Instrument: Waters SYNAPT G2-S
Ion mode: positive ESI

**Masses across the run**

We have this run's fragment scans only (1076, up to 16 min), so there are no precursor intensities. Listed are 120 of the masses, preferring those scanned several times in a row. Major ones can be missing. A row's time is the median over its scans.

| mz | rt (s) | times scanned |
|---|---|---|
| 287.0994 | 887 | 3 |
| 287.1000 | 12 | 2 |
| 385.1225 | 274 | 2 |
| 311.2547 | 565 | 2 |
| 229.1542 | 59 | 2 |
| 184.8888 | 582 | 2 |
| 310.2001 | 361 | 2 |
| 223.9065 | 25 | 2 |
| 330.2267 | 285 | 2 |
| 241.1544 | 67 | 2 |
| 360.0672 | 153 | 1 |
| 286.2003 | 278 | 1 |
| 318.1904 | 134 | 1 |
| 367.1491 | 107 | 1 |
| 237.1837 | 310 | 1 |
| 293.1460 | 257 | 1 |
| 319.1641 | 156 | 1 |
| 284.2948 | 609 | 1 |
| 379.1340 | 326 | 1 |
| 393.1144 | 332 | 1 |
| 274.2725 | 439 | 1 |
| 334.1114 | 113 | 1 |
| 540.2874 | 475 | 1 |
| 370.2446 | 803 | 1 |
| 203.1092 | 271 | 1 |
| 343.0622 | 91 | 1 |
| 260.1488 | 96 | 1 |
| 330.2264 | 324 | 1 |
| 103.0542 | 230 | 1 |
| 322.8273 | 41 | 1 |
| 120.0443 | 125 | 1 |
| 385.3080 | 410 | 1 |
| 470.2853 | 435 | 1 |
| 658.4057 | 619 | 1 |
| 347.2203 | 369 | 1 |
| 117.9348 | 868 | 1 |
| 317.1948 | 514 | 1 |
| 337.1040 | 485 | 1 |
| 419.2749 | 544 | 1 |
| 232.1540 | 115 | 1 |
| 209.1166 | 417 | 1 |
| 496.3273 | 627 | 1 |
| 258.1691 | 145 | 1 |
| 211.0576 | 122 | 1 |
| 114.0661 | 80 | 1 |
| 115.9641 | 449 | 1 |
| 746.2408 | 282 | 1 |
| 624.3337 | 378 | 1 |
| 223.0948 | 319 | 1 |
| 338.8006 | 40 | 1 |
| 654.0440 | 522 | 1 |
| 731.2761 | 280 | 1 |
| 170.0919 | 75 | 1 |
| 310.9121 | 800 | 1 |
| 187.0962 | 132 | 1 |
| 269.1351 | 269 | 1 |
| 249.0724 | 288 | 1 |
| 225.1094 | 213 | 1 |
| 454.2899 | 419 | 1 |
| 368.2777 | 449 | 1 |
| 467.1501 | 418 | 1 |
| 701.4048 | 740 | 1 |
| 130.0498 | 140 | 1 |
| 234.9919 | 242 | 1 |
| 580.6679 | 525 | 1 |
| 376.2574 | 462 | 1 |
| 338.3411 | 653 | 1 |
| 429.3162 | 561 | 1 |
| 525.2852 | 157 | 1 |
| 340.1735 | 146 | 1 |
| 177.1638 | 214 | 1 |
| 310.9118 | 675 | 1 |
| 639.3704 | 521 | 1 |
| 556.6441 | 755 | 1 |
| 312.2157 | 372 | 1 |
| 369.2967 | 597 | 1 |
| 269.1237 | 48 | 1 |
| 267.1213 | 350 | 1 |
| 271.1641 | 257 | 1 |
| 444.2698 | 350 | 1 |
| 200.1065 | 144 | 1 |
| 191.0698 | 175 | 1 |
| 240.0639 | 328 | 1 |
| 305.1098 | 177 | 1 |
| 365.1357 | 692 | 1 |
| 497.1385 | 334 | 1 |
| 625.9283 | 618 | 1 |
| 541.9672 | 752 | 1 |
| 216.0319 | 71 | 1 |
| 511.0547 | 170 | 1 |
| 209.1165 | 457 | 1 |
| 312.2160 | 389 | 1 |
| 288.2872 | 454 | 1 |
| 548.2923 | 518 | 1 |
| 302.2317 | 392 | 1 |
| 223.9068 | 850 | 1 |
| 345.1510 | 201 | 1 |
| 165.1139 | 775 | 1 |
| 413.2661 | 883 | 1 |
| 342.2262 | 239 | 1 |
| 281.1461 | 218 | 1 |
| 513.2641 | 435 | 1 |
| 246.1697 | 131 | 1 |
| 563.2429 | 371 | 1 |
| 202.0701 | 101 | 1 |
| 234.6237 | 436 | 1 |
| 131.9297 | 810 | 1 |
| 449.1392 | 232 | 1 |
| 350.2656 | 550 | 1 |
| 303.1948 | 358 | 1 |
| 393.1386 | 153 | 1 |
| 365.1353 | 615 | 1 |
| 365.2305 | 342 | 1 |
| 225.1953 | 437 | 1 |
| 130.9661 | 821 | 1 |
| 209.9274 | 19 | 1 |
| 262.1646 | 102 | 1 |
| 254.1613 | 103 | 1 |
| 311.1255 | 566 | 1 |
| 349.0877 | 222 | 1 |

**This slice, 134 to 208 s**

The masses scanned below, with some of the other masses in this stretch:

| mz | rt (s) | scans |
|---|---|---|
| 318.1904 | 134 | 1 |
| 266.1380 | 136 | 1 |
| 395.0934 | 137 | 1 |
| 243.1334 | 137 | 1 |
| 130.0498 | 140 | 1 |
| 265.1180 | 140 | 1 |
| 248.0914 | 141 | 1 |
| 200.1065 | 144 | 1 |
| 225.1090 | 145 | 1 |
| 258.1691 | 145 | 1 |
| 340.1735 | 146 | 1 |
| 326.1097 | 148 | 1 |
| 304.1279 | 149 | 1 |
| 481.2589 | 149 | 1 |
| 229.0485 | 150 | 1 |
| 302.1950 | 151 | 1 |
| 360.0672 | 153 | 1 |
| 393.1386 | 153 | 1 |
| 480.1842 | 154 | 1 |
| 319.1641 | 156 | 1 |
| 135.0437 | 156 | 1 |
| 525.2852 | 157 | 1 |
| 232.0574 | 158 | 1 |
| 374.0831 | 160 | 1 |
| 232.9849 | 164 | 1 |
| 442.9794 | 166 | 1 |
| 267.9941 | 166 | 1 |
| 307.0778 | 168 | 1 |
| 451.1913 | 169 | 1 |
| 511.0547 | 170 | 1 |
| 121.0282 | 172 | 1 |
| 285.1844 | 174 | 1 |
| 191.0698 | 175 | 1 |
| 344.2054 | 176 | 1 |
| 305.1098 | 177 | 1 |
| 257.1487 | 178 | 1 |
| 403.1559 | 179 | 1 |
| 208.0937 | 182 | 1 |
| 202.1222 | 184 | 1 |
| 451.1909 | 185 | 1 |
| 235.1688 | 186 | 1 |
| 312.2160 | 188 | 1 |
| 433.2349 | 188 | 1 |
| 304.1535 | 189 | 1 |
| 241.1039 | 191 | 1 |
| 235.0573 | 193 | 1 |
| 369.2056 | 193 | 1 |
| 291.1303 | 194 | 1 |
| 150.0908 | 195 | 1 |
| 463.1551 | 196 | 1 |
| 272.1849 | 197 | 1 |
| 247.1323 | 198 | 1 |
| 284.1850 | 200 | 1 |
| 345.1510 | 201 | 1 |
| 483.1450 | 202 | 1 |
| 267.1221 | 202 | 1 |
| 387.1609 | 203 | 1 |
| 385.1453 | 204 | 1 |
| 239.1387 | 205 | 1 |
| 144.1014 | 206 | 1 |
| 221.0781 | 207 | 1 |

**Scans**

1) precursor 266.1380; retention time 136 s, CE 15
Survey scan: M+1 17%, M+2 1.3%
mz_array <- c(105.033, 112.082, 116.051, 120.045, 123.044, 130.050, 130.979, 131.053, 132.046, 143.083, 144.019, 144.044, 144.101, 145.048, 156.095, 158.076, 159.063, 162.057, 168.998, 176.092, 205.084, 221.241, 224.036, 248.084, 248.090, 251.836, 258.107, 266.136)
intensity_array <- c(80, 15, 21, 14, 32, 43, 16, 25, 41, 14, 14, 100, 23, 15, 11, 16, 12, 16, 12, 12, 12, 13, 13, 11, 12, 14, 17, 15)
Best ion formula, uncertain: C14H20NO4+. (p = 0.60).
Peak formulas, by exact mass:
176.092 = C7H14NO4+ (loss of C7H6)
144.101 = C7H14NO2+ (loss of C7H6O2)
144.044 = C9H6NO+
132.046 = C8H6NO+ (loss of C6H14O3)
130.050 = C5H8NO3+ (loss of C9H12O)
123.044 = C7H7O2+ (loss of C7H13NO2)
120.045 = C7H6NO+ (loss of C7H14O3)
105.033 = C7H5O+ (loss of C7H15NO3)

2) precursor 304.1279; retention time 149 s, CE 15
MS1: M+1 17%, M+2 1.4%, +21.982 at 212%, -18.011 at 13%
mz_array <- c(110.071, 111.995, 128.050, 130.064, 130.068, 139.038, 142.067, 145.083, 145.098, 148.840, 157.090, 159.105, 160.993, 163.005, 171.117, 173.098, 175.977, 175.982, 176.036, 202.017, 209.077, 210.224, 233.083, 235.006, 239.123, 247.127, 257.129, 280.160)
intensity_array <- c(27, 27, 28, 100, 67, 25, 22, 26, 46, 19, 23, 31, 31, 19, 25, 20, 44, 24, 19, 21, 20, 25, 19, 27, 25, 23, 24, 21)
Best ion formula, uncertain: C15H18N3O4+. This scan alone may not settle the call. Some main peaks are unassigned, so the spectrum may be mixed.

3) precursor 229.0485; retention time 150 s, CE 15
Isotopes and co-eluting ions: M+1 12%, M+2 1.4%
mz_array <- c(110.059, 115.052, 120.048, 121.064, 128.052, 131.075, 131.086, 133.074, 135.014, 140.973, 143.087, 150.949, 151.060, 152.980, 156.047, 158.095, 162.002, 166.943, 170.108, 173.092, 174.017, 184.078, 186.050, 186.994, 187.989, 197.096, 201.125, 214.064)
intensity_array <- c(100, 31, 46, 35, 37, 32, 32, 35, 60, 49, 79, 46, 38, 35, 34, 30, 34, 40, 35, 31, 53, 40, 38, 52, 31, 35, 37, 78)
The ion is C13H9O4+. This scan alone may not settle the call. Some main peaks are unassigned, so the spectrum may be mixed.

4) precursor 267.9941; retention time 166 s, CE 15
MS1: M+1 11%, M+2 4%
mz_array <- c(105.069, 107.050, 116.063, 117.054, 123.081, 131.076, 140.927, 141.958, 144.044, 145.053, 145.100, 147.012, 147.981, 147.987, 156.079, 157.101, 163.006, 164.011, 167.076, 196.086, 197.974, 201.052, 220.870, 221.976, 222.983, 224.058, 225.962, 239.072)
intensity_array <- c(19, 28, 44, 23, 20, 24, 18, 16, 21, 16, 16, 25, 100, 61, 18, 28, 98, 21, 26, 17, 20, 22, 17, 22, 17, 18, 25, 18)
Ranked ion formulas (unconfirmed): C10H7ClN3O2S+ 0.13. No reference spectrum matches.

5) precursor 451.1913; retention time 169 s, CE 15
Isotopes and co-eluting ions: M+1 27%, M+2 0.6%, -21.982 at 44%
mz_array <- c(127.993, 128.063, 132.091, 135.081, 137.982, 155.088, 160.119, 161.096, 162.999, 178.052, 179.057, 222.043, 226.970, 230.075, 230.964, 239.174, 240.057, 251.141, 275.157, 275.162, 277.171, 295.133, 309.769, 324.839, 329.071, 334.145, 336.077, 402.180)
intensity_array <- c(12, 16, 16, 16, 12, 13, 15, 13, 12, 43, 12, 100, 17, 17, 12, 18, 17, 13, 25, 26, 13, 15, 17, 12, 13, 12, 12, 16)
The ion is C21H32NaO9+. This scan alone may not settle the call.

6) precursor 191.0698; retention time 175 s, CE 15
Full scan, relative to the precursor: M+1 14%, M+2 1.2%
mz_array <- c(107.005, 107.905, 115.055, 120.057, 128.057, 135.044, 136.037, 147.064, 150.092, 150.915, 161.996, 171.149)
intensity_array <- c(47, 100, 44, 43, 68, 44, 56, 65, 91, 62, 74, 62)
The ion is C11H11O3+. This scan alone may not settle the call. Some main peaks are unassigned, so the spectrum may be mixed.

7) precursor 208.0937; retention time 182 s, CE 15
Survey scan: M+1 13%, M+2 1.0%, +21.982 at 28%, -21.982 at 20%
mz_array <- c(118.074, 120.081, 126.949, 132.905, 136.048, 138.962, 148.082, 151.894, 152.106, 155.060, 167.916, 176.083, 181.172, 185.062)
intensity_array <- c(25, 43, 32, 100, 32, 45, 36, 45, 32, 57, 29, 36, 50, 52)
Best ion formula, uncertain: C9H15NNaO3+. Another ion of the same compound would help confirm this. Some main peaks are unassigned, so the spectrum may be mixed.

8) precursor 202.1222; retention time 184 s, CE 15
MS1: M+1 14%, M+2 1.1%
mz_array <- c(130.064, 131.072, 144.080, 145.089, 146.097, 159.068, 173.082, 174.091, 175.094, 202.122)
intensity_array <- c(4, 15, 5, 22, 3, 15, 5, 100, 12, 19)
[M+H]+ of C13H15NO; best candidate, uncertain: 6-ethoxy-2,4-dimethylquinoline, CCOc1ccc2nc(C)cc(C)c2c1. (p = 0.67). Class: Quinolines and derivatives.
Peak formulas, by exact mass:
202.122 = C13H16NO+ (precursor)
174.091 = C11H12NO+ (loss of C2H4)
144.080 = C10H10N+ (loss of C3H6O)
130.064 = C9H8N+ (loss of C4H8O)
Ranked candidates for C13H15NO [M+H]+:
6-ethoxy-2,4-dimethylquinoline, CCOc1ccc2nc(C)cc(C)c2c1: 67%
something else: 33%

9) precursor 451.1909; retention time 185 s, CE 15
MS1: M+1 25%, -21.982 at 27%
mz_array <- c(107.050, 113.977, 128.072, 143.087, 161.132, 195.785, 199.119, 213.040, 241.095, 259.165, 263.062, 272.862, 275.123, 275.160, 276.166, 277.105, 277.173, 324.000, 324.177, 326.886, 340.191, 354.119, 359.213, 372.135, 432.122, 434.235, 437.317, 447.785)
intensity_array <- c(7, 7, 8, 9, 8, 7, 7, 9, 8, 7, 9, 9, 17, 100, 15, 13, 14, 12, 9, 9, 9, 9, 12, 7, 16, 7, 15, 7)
Precursor loses C6H8O6 to 275.160. By mass alone: 143.087 C11H11+, 128.072 C6H10NO2+. No formula scored well. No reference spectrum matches.

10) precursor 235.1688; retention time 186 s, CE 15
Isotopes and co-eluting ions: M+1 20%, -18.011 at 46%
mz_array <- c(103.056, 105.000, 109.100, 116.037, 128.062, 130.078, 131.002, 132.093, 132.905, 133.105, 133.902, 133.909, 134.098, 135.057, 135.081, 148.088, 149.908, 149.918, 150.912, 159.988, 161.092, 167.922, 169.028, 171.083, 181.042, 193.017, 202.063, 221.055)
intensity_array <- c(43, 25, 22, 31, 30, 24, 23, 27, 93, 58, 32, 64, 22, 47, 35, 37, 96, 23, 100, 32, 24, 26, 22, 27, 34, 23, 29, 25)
Best ion formula, uncertain: C15H23O2+. Some main peaks are unassigned, so the spectrum may be mixed.

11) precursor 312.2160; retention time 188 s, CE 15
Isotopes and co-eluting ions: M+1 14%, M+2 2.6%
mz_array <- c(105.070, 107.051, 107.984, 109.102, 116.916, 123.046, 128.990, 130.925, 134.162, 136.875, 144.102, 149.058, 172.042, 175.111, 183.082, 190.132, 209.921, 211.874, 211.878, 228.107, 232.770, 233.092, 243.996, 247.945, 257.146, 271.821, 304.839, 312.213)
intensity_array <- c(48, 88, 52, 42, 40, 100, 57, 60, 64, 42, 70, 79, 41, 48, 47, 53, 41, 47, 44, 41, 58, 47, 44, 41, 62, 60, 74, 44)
Best ion formula, uncertain: C17H30NO4+. Some main peaks are unassigned, so the spectrum may be mixed.

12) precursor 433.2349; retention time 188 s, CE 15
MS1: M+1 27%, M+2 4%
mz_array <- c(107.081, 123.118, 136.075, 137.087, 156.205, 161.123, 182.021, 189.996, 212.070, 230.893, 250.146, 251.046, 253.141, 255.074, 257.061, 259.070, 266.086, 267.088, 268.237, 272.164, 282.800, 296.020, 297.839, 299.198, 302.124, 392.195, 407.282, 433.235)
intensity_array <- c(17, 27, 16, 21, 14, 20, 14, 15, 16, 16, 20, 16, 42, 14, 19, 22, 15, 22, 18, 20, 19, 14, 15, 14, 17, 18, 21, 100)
Best ion formula, uncertain: C20H37N2O6S+. This scan alone may not settle the call.

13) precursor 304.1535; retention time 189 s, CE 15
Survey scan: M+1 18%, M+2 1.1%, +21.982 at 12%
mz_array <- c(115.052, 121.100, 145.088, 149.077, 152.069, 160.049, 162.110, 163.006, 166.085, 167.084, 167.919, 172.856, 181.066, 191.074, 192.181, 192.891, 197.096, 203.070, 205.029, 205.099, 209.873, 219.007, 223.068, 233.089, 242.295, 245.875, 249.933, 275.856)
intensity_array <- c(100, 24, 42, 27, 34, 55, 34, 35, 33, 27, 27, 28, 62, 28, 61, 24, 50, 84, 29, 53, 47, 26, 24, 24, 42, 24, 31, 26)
Best ion formula, uncertain: C17H22NO4+. This scan alone may not settle the call. Some main peaks are unassigned, so the spectrum may be mixed.

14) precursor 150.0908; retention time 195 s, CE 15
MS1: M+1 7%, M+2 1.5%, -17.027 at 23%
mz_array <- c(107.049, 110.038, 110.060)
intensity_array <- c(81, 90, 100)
C9H12NO+; most likely C9H11NO as [M+H]+. No structure assigned. (p = 0.78).
Peak formulas, by exact mass:
110.060 = C6H8NO+ (loss of C3H4)
107.049 = C7H7O+ (loss of C2H5N)
Ranked candidates for C9H11NO [M+H]+:
Oc1ccccc1CN1CC1 (in silico): 10%
something else: 90%

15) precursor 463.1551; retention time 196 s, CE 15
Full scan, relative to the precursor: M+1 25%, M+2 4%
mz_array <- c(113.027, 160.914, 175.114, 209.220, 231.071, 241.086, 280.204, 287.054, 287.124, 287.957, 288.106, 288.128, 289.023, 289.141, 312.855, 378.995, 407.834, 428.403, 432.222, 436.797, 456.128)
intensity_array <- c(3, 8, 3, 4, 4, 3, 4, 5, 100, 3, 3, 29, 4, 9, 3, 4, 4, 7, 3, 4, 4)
C21H28NaO10+; most likely C21H28O10 as [M+Na]+. No structure assigned. This scan alone may not settle the call. (p = 0.88).
Peak formulas, by exact mass:
287.124 = C15H20NaO4+ (loss of C6H8O6)
287.054 = C13H12NaO6+ (loss of C8H16O4)
Ranked candidates for C21H28O10 [M+Na]+:
gamma-CEHC glucuronide, Cc1c(OC2OC(C(=O)O)C(O)C(O)C2O)cc2c(c1C)OC(C)(CCC(=O)O)CC2: 36%
something else: 64%

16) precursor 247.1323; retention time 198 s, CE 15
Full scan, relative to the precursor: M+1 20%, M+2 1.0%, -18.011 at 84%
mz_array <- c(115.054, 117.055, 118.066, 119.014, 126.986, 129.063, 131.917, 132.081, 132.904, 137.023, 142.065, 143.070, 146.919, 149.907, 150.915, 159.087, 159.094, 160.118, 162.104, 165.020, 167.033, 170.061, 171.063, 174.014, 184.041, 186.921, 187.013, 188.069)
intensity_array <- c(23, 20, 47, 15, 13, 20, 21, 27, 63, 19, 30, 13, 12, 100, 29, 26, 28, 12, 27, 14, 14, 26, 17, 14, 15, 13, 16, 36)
The ion is C15H19O3+. This scan alone may not settle the call. Some main peaks are unassigned, so the spectrum may be mixed.

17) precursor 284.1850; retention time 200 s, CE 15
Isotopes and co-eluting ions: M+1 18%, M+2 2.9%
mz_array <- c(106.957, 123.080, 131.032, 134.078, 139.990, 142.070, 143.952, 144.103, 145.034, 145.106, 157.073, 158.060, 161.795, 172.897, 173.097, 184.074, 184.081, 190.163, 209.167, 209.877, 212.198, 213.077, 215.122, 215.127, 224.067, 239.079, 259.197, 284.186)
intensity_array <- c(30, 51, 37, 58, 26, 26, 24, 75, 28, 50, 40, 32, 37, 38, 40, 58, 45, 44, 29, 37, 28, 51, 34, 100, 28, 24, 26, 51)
Ranked ion formulas (unconfirmed): C15H26NO4+ 0.14. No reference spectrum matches.

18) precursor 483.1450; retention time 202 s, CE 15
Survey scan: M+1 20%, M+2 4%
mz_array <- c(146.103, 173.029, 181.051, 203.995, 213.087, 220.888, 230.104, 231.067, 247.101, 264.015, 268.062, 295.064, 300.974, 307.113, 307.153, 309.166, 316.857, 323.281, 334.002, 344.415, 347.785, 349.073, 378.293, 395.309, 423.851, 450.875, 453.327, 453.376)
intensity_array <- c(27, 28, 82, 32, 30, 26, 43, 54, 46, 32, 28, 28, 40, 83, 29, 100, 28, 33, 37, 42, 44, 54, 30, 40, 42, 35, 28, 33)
Best ion formula, uncertain: C20H28NaO12+. This scan alone may not settle the call. Some main peaks are unassigned, so the spectrum may be mixed.

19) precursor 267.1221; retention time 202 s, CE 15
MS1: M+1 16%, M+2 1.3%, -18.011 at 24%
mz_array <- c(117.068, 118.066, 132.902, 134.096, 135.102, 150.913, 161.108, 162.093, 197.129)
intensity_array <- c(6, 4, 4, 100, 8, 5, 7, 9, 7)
Best ion formula, uncertain: C14H19O5+. This scan alone may not settle the call. Some main peaks are unassigned, so the spectrum may be mixed.

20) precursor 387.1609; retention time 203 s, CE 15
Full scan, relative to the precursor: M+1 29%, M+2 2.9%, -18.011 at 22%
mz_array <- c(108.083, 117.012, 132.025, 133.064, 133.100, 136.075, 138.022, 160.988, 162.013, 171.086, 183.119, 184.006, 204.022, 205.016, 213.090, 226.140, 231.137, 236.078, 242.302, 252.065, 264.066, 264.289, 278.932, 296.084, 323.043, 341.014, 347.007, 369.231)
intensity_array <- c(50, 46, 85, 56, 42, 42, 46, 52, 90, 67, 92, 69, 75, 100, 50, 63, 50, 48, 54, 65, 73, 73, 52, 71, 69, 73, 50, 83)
The ion is C16H28NaO9+. This scan alone may not settle the call. Some main peaks are unassigned, so the spectrum may be mixed.

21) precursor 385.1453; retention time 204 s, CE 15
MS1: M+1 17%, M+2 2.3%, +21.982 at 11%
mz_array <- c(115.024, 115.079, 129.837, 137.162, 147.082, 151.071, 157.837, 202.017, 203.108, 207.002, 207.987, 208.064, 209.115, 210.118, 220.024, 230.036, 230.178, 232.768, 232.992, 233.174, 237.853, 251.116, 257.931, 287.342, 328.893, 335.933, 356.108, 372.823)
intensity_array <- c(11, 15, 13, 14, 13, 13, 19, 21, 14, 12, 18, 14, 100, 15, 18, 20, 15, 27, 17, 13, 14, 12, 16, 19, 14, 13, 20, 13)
The ion is C16H26NaO9+. This scan alone may not settle the call. Some main peaks are unassigned, so the spectrum may be mixed.

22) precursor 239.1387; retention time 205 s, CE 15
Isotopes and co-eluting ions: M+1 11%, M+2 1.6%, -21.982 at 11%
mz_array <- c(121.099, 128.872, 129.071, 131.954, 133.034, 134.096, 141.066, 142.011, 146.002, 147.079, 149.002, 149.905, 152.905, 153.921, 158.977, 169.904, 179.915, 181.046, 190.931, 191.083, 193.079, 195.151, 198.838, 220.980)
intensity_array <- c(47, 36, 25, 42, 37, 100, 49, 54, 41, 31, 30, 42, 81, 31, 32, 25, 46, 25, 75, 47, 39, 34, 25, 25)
The ion is C12H19N2O3+. This scan alone may not settle the call. Some main peaks are unassigned, so the spectrum may be mixed.

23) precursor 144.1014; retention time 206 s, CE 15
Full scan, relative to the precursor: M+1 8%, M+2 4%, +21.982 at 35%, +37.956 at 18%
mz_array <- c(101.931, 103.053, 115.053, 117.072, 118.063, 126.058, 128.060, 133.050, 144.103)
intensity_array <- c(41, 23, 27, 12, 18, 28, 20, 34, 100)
The ion is C7H14NO2+. This scan alone may not settle the call. Some main peaks are unassigned, so the spectrum may be mixed.

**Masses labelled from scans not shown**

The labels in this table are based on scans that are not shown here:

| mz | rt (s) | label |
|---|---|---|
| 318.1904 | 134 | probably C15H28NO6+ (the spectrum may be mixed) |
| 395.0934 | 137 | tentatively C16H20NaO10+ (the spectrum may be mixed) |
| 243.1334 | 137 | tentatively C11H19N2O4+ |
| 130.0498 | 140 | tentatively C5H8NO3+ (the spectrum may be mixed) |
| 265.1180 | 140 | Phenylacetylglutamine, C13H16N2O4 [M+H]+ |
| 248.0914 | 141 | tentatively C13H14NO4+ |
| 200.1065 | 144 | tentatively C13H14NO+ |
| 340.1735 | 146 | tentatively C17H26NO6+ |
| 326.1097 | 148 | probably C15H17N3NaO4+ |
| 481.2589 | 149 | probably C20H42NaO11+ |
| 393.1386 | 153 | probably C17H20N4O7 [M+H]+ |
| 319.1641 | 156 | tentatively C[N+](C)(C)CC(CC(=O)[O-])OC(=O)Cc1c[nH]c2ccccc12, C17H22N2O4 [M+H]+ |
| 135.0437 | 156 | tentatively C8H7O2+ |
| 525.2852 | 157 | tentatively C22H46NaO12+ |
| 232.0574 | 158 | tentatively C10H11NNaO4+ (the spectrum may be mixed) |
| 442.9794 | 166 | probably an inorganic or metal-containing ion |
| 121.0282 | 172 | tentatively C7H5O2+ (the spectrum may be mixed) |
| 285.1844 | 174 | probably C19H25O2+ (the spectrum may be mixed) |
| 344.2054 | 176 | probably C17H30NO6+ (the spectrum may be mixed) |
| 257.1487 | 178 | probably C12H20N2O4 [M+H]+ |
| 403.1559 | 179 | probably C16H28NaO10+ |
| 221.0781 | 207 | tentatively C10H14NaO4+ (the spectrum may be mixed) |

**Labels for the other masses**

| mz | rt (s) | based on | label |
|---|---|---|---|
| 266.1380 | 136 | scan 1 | tentatively C14H20NO4+ |
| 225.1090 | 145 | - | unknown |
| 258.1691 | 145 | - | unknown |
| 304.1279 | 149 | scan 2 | tentatively C15H18N3O4+ (the spectrum may be mixed) |
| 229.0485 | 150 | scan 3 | probably C13H9O4+ (the spectrum may be mixed) |
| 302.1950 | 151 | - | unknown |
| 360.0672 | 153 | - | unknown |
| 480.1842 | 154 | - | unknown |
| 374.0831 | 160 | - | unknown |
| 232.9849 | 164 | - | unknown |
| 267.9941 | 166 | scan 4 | unknown |
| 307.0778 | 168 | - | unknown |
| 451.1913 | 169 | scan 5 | probably C21H32NaO9+ |
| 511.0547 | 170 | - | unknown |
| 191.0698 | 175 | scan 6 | probably C11H11O3+ (the spectrum may be mixed) |
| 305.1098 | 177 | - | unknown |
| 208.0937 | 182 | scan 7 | tentatively C9H15NNaO3+ (the spectrum may be mixed) |
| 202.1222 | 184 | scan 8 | tentatively 6-ethoxy-2,4-dimethylquinoline, C13H15NO [M+H]+ |
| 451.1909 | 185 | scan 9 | unknown |
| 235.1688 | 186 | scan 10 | tentatively C15H23O2+ (the spectrum may be mixed) |
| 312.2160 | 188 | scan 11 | tentatively C17H30NO4+ (the spectrum may be mixed) |
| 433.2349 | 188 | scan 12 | tentatively C20H37N2O6S+ |
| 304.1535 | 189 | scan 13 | tentatively C17H22NO4+ (the spectrum may be mixed) |
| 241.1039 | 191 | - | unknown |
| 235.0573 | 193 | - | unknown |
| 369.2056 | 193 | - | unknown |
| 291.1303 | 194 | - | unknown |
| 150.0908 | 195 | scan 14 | probably C9H11NO [M+H]+ |
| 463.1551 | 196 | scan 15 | probably C21H28O10 [M+Na]+ |
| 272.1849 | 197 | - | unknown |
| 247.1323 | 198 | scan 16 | probably C15H19O3+ (the spectrum may be mixed) |
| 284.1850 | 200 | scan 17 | unknown |
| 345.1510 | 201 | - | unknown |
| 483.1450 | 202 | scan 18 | tentatively C20H28NaO12+ (the spectrum may be mixed) |
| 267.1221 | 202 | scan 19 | tentatively C14H19O5+ (the spectrum may be mixed) |
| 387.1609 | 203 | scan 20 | probably C16H28NaO9+ (the spectrum may be mixed) |
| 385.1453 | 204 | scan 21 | probably C16H26NaO9+ (the spectrum may be mixed) |
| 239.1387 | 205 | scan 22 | probably C12H19N2O3+ (the spectrum may be mixed) |
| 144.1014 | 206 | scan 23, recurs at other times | probably C7H14NO2+ (the spectrum may be mixed) (perhaps background, or a peak's tail) |